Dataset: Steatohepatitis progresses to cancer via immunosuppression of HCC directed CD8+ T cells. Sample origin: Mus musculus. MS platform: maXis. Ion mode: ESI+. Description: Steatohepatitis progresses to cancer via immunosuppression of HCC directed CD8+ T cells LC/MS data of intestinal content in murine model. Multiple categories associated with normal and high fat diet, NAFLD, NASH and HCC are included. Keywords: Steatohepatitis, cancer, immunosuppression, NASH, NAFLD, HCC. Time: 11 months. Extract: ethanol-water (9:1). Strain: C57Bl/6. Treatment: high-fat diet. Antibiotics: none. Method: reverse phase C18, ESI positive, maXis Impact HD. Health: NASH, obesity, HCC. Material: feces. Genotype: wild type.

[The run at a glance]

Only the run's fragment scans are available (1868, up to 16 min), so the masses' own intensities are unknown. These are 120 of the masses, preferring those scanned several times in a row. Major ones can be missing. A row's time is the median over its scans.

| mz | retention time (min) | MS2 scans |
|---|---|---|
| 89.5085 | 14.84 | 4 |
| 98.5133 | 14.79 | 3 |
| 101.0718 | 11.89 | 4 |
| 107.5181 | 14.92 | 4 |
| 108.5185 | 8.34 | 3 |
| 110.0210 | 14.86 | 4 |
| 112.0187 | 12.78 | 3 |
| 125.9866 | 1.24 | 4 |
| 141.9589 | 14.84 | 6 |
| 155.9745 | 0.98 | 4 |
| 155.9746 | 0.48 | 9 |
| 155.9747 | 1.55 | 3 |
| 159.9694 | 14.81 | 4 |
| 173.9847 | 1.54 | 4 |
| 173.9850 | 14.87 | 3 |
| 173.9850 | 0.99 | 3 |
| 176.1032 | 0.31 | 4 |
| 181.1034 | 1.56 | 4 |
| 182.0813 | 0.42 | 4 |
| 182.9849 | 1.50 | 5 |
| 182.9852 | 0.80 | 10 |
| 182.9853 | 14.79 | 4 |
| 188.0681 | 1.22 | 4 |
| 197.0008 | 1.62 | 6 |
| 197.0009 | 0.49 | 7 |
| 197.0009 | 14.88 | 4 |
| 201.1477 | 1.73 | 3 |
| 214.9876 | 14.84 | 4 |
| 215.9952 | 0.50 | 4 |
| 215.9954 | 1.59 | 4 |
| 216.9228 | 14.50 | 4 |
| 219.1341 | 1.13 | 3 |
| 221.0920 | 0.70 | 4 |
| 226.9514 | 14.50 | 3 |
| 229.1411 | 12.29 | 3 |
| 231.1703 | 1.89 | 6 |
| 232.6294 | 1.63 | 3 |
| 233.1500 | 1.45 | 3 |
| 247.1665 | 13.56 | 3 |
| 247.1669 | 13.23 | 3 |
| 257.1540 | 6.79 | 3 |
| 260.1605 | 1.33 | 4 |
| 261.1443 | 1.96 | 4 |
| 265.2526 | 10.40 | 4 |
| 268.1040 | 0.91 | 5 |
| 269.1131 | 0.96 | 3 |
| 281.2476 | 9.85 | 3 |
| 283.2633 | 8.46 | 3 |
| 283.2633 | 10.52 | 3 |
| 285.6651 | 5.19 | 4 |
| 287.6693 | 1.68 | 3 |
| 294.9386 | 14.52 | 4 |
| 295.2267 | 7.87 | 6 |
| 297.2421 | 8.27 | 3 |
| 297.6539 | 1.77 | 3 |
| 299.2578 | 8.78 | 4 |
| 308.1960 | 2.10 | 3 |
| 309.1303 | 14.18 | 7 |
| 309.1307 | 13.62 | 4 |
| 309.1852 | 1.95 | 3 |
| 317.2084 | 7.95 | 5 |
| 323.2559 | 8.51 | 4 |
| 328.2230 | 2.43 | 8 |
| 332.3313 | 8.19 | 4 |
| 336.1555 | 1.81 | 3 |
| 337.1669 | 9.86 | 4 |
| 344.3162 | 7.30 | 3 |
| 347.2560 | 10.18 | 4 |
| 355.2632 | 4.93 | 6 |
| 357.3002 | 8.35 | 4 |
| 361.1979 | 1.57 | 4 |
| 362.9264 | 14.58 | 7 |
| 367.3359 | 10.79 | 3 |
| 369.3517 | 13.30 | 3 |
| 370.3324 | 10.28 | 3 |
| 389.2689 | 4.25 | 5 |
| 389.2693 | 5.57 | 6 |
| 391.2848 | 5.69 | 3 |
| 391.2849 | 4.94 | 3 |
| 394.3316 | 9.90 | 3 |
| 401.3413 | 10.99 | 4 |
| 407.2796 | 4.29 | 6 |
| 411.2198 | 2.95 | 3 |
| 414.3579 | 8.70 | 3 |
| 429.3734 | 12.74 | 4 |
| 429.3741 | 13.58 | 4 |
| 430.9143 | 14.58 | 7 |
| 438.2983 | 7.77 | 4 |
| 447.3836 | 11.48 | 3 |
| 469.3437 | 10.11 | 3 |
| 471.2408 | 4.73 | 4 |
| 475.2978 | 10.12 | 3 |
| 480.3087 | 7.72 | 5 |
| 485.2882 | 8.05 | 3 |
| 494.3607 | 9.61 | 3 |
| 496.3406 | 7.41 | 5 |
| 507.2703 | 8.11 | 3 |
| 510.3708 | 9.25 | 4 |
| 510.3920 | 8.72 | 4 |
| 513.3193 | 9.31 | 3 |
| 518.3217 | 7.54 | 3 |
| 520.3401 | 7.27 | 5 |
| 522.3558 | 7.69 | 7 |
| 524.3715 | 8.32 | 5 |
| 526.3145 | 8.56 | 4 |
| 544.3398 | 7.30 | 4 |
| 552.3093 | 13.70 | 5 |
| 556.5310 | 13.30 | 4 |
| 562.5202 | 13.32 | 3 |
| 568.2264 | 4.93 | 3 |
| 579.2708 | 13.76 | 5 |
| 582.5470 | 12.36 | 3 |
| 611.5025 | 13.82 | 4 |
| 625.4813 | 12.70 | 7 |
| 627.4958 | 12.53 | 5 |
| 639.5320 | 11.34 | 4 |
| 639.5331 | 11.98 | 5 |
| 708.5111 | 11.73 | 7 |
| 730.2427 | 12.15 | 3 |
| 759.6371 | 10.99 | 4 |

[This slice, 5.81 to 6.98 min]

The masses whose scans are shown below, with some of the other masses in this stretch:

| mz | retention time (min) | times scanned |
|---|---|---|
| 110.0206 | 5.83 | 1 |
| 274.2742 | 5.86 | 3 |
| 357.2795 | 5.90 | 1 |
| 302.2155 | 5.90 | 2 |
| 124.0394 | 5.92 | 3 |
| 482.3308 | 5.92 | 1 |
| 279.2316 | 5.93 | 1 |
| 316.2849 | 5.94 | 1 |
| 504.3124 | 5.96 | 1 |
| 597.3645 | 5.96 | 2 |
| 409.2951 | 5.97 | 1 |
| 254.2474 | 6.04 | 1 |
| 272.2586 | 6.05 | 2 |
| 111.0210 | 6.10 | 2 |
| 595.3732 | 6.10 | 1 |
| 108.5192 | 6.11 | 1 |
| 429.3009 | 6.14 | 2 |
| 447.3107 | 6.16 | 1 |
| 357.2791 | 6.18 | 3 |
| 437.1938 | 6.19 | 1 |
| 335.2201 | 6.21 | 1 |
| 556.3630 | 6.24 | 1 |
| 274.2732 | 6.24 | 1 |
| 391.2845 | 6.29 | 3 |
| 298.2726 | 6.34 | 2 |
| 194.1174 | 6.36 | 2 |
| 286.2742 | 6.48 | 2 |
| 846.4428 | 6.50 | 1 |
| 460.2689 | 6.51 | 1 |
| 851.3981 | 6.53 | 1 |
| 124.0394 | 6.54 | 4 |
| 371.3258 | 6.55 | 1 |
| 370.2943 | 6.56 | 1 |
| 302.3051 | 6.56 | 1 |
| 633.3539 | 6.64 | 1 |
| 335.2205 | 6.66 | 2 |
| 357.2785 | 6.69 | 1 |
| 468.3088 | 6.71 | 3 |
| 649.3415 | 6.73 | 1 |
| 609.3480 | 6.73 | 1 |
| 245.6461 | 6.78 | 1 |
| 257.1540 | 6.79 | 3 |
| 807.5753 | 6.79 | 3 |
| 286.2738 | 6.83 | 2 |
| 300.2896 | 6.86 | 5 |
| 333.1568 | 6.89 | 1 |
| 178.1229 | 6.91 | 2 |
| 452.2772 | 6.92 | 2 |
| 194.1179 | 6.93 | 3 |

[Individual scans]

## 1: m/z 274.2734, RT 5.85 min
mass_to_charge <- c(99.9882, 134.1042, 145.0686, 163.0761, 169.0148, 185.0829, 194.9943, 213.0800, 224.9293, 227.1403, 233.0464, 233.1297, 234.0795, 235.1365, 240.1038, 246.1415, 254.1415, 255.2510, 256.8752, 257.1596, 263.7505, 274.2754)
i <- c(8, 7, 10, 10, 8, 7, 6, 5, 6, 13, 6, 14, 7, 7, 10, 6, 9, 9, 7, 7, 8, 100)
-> Best ion formula, uncertain: C16H36NO2+. A better scan would help confirm this.

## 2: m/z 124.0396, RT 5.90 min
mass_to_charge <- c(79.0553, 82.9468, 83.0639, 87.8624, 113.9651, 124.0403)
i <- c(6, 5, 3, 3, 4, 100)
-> Best ion formula, uncertain: C6H6NO2+.

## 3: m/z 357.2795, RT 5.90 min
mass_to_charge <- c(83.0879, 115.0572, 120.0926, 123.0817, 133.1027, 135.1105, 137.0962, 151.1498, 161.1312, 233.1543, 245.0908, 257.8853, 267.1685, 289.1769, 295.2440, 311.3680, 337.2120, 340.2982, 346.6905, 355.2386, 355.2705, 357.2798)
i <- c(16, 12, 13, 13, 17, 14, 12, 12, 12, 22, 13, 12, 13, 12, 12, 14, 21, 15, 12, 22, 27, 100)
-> Composition C24H37O2+; not identified further. A better scan would help confirm this. Some main peaks are unassigned, so the spectrum may be mixed.

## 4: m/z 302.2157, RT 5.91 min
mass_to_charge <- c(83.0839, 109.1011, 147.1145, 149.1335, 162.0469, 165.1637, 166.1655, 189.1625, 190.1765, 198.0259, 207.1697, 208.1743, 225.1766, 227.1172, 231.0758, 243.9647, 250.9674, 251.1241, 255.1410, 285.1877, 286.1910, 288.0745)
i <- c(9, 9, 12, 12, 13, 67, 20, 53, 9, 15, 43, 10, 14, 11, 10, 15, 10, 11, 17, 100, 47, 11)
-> By mass alone: 165.1637 C12H21+, 109.1011 C8H13+. Formula: undetermined. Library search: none.

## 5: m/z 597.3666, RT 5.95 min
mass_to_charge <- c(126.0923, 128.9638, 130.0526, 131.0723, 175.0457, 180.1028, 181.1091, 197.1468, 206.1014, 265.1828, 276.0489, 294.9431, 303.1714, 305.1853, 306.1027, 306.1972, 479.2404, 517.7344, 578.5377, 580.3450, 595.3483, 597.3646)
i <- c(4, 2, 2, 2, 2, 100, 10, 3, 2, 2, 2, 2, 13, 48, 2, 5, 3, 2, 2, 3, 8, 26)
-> [M+H]+ of C33H48N4O6; best candidate, uncertain: Stercobilinogen, CCC1C(=O)NC(Cc2[nH]c(Cc3[nH]c(CC4NC(=O)C(C)C4CC)c(C)c3CCC(=O)O)c(CCC(=O)O)c2C)C1C. Estimated probability 0.70.
Peak assignments: 180.1028 C10H14NO2+; 303.1714 C17H23N2O3+; 306.1972 C20H24N3+; 597.3646 C33H49N4O6+ precursor
Structure candidates for C33H48N4O6 [M+H]+, most likely first: Stercobilinogen, CCC1C(=O)NC(Cc2[nH]c(Cc3[nH]c(CC4NC(=O)C(C)C4CC)c(C)c3CCC(=O)O)c(CCC(=O)O)c2C)C1C (0.70); other (0.30)

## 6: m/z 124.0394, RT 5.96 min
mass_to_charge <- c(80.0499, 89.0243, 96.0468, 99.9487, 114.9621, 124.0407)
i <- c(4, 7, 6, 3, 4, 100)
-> Likely formula C6H5NO2 ([M+H]+, ion C6H6NO2+).

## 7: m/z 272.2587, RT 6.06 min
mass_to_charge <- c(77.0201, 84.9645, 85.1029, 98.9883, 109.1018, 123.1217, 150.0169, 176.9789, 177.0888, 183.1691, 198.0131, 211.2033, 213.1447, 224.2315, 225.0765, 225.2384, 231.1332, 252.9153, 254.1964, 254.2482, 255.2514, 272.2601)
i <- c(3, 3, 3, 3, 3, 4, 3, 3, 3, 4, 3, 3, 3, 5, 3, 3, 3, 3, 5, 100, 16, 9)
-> Composition C16H34NO2+; not identified further. A better scan would help confirm this. Estimated probability 0.95.
Peak assignments: 254.2482 C16H32NO+ (loss of H2O); 272.2601 C16H34NO2+ precursor
Structure candidates for C16H33NO2 [M+H]+, most likely first: 3-dehydrohexadecasphinganine, CCCCCCCCCCCCCC(=O)C(N)CO (0.13); other (0.87)

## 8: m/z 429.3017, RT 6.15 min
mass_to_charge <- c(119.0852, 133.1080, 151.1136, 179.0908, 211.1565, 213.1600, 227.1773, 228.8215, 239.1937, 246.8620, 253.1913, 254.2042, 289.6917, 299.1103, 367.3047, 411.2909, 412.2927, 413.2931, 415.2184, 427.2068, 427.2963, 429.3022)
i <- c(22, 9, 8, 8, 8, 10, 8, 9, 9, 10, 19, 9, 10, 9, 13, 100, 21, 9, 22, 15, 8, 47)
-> Composition C27H41O4+; not identified further. A better scan would help confirm this. Estimated probability 0.95.
Peak assignments: 119.0852 C9H11+; 411.2909 C27H39O3+ (loss of H2O)

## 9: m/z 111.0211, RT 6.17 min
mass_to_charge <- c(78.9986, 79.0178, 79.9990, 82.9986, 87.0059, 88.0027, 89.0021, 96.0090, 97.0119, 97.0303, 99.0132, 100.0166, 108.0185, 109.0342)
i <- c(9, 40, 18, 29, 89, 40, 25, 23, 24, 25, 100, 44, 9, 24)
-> By mass alone: 96.0090 C4H2NO2+. Formula: undetermined. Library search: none.

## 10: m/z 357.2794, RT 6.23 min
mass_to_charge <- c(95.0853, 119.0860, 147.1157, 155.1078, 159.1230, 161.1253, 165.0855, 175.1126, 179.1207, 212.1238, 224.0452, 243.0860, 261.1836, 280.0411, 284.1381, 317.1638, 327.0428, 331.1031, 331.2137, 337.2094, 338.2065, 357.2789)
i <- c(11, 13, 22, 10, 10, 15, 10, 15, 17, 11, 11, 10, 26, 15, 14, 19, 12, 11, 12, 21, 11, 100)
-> Composition C24H37O2+; not identified further. A better scan would help confirm this.

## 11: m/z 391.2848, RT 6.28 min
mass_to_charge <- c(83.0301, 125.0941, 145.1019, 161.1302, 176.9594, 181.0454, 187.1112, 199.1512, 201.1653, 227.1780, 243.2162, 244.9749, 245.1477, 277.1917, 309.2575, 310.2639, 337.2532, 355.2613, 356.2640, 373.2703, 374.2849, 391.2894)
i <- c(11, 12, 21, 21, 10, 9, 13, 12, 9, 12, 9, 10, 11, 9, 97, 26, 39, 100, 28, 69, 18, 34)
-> Composition C24H39O4+; not identified further. A better scan would help confirm this.

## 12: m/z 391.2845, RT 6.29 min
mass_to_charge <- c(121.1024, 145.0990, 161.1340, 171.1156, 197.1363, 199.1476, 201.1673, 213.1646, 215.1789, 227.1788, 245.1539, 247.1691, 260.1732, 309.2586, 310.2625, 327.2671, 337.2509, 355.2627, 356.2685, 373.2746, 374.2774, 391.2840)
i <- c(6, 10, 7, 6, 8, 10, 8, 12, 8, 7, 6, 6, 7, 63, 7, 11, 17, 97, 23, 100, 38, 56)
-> Composition C24H39O4+; not identified further. A better scan would help confirm this.

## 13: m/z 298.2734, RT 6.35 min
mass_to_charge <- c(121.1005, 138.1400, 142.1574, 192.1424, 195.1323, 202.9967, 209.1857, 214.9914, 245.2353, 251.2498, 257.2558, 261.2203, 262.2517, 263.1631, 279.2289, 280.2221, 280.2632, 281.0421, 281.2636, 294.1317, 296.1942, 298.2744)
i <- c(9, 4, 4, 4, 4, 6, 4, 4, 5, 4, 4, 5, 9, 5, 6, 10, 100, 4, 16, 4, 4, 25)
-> Likely formula C18H35NO2 ([M+H]+, ion C18H36NO2+). Estimated probability 0.78.
Peak assignments: 280.2632 C18H34NO+ (loss of H2O); 298.2744 C18H36NO2+ precursor
Structure candidates for C18H35NO2 [M+H]+, most likely first: Cassine, CC(=O)CCCCCCCCCCC1CCC(O)C(C)N1 (0.39); other (0.61)

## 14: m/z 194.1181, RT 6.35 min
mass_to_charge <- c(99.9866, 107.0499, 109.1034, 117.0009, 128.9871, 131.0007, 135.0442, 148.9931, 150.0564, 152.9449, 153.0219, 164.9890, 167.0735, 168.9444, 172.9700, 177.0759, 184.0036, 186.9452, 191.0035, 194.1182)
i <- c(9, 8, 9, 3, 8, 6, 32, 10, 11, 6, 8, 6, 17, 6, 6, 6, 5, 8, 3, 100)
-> Best ion formula, uncertain: C11H16NO2+. A better scan would help confirm this.

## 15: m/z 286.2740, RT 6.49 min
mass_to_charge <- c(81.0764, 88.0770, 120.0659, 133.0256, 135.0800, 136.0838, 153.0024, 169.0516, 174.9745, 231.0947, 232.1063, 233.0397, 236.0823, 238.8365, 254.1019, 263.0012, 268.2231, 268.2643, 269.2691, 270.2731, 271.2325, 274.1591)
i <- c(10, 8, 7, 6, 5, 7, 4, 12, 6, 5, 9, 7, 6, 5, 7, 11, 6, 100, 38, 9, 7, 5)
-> Likely formula C17H35NO2 ([M+H]+, ion C17H36NO2+). Estimated probability 0.77.
Peak assignments: 268.2643 C17H34NO+ (loss of H2O)

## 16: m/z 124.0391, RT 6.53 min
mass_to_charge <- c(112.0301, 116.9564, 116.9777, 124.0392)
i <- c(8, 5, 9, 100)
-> Best ion formula, uncertain: C6H6NO2+.

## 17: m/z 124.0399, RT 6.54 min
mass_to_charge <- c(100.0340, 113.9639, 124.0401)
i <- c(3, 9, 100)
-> Best ion formula, uncertain: C6H6NO2+.

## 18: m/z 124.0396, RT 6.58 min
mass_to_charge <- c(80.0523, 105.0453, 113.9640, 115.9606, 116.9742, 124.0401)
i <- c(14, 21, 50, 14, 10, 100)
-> Best ion formula, uncertain: C6H6NO2+.

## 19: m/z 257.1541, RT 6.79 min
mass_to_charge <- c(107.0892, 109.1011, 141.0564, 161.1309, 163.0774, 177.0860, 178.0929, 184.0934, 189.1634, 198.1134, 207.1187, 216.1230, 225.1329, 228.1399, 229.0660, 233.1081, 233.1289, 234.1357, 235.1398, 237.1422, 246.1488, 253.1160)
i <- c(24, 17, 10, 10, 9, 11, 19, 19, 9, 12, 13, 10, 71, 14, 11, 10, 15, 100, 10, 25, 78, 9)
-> By mass alone: 109.1011 C8H13+. Formula: undetermined. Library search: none.

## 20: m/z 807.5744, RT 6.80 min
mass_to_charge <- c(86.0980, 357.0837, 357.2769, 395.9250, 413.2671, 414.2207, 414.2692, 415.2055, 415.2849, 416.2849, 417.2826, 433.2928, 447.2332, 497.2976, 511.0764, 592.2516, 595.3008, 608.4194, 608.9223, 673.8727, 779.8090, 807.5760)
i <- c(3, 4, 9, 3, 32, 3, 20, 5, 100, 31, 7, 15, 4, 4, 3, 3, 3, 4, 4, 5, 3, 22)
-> Composition C48H80NaO8+; not identified further. Estimated probability 1.00.
Peak assignments: 357.2769 C22H38NaO2+; 413.2671 C24H38NaO4+; 417.2826 C20H42NaO7+; 433.2928 C24H42NaO5+; 807.5760 C48H80NaO8+ precursor

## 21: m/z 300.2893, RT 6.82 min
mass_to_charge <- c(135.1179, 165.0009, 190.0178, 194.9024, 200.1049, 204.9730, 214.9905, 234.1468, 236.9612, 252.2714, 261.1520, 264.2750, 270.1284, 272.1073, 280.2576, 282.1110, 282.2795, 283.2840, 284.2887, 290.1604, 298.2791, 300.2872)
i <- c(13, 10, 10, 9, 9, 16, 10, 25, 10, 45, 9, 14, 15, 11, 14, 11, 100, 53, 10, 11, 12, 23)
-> Composition C18H38NO2+; not identified further. Some main peaks are unassigned, so the spectrum may be mixed.

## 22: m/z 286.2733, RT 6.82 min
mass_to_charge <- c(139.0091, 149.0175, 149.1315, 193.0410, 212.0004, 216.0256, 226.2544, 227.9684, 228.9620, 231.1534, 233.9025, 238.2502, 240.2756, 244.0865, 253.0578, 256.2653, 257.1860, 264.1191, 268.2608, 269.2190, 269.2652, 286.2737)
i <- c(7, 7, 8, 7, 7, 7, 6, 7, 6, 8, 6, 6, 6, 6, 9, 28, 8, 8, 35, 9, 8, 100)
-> Composition C17H36NO2+; not identified further. A better scan would help confirm this.

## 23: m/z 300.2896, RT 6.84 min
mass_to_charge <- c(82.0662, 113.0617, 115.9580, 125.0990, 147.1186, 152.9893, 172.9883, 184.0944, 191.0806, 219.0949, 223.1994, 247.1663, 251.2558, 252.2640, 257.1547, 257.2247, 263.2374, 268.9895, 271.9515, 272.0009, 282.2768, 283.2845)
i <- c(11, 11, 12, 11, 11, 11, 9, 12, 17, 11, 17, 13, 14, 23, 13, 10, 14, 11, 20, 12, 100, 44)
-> Composition C18H38NO2+; not identified further. Some main peaks are unassigned, so the spectrum may be mixed.

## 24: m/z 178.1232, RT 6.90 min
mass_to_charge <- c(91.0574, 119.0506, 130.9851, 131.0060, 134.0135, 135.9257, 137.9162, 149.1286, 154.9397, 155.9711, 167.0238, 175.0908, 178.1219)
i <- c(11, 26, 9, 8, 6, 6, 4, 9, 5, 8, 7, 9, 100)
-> Composition C11H16NO+; not identified further. A better scan would help confirm this.

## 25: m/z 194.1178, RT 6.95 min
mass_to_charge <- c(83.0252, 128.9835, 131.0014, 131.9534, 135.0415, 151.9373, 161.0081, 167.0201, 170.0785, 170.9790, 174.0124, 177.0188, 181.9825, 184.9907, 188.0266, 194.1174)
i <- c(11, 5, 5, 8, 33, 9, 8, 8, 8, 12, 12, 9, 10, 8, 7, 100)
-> Best ion formula, uncertain: C11H16NO2+. A better scan would help confirm this.

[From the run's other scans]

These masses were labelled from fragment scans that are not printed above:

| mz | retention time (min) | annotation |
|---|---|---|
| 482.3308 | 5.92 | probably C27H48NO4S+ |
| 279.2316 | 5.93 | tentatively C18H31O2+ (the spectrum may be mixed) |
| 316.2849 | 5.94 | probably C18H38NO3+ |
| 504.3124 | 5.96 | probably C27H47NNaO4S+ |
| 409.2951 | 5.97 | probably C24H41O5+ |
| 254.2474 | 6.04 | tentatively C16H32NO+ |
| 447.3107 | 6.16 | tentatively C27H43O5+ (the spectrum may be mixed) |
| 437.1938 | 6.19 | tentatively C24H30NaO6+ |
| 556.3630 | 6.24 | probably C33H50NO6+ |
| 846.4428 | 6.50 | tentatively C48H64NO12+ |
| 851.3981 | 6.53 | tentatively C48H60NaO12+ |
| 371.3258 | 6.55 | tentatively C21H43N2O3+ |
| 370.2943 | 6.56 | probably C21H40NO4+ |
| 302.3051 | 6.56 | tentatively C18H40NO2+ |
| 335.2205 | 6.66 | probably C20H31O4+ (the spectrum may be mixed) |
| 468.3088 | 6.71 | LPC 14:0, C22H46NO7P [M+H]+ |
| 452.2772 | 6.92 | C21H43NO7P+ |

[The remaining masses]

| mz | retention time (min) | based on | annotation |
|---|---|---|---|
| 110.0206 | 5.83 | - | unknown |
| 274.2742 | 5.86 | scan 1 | tentatively C16H36NO2+ |
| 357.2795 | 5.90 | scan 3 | probably C24H37O2+ (the spectrum may be mixed) |
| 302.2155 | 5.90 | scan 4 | unknown |
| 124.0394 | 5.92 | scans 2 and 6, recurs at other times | probably C6H5NO2 [M+H]+ (perhaps background, or a peak's tail) |
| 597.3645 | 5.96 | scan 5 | tentatively Stercobilinogen, C33H48N4O6 [M+H]+ |
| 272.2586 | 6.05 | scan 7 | probably C16H34NO2+ |
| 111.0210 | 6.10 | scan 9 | unknown |
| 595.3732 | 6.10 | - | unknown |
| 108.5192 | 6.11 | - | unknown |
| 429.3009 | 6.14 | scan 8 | probably C27H41O4+ |
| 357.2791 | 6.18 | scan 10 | probably C24H37O2+ |
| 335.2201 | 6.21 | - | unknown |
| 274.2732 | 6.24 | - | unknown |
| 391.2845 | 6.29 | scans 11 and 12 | probably C24H39O4+ |
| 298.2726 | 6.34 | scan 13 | probably C18H35NO2 [M+H]+ |
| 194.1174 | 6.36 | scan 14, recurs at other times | tentatively C11H16NO2+ (perhaps background, or a peak's tail) |
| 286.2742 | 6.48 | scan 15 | probably C17H35NO2 [M+H]+ |
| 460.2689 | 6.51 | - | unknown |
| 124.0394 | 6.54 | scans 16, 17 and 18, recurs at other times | tentatively C6H6NO2+ (perhaps background, or a peak's tail) |
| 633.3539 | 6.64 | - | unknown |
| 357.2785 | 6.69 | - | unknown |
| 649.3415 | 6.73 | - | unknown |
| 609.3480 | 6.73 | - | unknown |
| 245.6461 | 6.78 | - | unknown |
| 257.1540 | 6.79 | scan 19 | unknown |
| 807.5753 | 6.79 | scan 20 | C48H80NaO8+ |
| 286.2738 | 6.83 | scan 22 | probably C17H36NO2+ |
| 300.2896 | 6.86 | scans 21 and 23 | probably C18H38NO2+ (the spectrum may be mixed) |
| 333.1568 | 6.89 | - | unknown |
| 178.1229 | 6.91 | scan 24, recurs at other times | probably C11H16NO+ (perhaps background, or a peak's tail) |
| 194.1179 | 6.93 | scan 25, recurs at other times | tentatively C11H16NO2+ (perhaps background, or a peak's tail) |